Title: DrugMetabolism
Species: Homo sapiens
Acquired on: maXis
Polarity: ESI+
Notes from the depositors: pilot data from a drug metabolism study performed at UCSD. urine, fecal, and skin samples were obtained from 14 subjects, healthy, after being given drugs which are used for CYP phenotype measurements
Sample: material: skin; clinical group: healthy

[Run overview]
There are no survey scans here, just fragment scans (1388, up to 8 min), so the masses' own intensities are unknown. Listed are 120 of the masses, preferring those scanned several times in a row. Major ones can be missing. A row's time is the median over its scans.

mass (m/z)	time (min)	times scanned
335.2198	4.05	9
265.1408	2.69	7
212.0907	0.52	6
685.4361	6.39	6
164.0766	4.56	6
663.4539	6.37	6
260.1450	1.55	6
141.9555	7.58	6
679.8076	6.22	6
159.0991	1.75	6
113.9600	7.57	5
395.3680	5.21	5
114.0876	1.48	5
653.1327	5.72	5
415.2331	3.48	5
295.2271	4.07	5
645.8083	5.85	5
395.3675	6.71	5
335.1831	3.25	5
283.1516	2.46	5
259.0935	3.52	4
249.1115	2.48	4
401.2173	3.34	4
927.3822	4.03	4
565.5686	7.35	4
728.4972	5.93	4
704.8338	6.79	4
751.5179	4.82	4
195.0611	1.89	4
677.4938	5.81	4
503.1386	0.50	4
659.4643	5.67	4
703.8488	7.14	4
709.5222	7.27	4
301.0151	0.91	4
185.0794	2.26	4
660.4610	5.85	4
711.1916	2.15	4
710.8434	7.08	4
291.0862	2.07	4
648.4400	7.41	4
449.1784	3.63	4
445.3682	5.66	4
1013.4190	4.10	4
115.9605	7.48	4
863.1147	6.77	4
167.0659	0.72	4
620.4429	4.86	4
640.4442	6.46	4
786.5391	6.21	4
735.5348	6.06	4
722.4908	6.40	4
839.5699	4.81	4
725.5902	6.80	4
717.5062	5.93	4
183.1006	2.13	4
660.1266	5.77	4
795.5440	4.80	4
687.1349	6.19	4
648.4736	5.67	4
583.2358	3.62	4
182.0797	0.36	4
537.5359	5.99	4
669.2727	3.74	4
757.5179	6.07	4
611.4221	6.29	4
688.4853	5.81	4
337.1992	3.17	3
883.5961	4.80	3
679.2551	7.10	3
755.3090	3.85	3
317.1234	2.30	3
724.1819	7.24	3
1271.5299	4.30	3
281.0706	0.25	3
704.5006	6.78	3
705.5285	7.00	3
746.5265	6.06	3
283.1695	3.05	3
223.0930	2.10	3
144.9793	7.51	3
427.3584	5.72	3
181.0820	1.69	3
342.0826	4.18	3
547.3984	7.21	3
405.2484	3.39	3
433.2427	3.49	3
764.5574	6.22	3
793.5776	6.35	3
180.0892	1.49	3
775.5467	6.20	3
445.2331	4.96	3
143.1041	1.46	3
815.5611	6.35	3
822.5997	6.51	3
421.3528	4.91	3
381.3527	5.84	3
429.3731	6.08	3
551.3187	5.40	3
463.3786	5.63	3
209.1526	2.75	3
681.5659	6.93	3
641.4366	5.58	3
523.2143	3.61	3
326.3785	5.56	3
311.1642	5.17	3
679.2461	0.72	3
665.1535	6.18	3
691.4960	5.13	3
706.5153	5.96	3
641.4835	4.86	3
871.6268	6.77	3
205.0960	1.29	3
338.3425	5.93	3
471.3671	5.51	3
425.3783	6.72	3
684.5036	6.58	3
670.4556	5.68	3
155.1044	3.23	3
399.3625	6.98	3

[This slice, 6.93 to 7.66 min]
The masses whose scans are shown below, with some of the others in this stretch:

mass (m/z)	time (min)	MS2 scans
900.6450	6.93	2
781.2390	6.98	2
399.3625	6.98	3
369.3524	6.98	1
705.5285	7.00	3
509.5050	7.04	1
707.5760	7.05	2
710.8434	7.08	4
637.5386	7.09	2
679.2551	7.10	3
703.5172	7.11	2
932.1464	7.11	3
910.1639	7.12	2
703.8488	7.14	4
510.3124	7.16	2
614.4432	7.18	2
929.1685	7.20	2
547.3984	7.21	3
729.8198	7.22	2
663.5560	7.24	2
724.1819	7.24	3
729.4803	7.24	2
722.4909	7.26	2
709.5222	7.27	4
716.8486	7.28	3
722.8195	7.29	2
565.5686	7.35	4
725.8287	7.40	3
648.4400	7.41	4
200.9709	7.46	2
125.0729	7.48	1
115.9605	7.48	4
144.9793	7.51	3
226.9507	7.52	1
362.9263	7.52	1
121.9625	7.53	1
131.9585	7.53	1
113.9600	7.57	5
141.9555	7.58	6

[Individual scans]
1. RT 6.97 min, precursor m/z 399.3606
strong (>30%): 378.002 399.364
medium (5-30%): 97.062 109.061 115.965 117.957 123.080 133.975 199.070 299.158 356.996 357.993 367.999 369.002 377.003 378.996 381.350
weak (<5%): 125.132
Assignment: Ion formula probably C28H47O+. This scan alone may not settle the call.

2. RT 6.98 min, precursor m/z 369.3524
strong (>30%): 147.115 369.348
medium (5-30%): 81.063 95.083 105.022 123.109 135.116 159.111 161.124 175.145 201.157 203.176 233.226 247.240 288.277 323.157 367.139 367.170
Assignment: Ion formula probably C27H45+. This scan alone may not settle the call.

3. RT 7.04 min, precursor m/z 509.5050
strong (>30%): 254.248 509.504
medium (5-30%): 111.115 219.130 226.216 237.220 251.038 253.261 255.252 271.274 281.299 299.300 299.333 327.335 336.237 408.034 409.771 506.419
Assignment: Ion formula C32H65N2O2+; adduct and structure open. This scan alone may not settle the call.

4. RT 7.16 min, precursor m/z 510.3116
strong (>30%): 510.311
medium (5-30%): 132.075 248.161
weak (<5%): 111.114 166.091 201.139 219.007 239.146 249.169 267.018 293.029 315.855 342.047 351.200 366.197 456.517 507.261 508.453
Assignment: Ion formula probably C33H40N3O2+. This scan alone may not settle the call.

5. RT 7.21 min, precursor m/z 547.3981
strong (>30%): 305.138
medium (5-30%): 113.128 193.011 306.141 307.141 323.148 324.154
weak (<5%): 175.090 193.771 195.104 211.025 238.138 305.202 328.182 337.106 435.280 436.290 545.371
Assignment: Ion C33H55O6+, likely [M+H]+ of C33H54O6; structure open. Likely class: Benzene and substituted derivatives.
Peak assignments: m/z 323.148 C17H23O6+ | m/z 305.138 C17H21O5+ | m/z 193.011 C9H5O5+

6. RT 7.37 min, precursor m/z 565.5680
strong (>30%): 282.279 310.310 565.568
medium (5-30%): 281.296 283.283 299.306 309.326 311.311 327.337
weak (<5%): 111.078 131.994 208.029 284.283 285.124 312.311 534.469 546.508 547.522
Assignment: Likely N-[2-(hexadecanoylamino)ethyl]octadecanamide, CCCCCCCCCCCCCCCCCC(=O)NCCNC(=O)CCCCCCCCCCCCCCC or a close isomer (C36H72N2O2, [M+H]+).
Peak assignments: m/z 565.568 precursor | m/z 327.337 C20H43N2O+ | m/z 310.310 C20H40NO+ | m/z 309.326 C20H41N2+ | m/z 299.306 C18H39N2O+ | m/z 282.279 C18H36NO+

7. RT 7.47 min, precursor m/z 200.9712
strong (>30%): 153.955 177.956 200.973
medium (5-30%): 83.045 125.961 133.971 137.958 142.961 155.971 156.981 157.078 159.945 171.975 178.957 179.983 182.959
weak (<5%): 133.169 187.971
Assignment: Likely inorganic or metal-containing ion. This scan alone may not settle the call.

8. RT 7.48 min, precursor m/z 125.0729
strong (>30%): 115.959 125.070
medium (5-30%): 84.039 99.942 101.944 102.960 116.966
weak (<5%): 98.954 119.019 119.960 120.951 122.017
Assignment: Likely inorganic or metal-containing ion. This scan alone may not settle the call.

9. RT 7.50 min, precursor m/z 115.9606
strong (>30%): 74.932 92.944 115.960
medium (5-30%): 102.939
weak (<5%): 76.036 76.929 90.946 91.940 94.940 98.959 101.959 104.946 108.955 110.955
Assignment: Likely inorganic or metal-containing ion.

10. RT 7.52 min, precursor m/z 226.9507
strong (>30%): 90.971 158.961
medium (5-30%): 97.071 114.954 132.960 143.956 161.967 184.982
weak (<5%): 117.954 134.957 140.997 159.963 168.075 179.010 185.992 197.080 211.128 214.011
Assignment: Likely salt cluster ion. This scan alone may not settle the call.

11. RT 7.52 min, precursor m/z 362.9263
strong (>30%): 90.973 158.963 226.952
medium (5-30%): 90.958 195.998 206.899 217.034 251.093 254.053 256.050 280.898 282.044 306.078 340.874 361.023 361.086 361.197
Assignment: Likely salt cluster ion.

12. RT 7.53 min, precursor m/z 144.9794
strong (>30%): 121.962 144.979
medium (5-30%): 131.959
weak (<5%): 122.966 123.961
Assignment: Likely inorganic or metal-containing ion. This scan alone may not settle the call.

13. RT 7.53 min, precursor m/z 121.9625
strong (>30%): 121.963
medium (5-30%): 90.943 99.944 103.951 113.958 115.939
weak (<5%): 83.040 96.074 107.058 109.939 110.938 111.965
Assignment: Likely inorganic or metal-containing ion.

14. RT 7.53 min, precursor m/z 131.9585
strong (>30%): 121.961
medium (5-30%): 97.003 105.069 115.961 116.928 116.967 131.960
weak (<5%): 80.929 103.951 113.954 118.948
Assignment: Likely inorganic or metal-containing ion. This scan alone may not settle the call.

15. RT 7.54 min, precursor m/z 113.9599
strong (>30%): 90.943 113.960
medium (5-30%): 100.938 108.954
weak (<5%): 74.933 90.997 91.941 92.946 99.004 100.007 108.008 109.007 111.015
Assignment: Likely inorganic or metal-containing ion.

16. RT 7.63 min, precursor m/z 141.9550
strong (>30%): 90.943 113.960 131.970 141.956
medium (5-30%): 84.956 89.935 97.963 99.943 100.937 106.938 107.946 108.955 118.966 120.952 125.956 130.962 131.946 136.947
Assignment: Likely inorganic or metal-containing ion.

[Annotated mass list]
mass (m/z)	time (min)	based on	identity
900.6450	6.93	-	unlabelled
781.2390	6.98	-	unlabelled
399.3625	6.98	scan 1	tentatively C28H47O+
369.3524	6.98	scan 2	tentatively C27H45+
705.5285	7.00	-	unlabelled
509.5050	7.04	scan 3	probably C32H65N2O2+
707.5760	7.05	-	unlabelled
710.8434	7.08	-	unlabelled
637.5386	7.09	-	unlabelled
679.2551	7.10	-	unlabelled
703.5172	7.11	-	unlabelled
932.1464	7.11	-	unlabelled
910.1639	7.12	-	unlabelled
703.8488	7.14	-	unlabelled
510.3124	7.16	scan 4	tentatively C33H40N3O2+
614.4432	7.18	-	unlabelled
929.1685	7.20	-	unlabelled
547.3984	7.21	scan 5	probably C33H54O6 [M+H]+
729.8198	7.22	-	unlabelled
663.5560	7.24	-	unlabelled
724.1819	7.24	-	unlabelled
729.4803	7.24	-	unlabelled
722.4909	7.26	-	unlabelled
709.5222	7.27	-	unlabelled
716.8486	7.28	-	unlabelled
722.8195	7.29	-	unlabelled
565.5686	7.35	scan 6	likely N-[2-(hexadecanoylamino)ethyl]octadecanamide or an isomer, C36H72N2O2 [M+H]+, usually a lab contaminant
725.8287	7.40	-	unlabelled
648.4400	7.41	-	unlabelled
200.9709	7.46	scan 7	probably an inorganic or metal-containing ion
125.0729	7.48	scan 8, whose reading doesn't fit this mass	unlabelled
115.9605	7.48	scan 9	probably an inorganic or metal-containing ion
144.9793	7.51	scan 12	probably an inorganic or metal-containing ion
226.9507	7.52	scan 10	probably a salt cluster ion
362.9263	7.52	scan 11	probably a salt cluster ion
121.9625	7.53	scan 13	probably an inorganic or metal-containing ion
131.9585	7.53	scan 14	probably an inorganic or metal-containing ion
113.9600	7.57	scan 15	probably an inorganic or metal-containing ion
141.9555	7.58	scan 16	probably an inorganic or metal-containing ion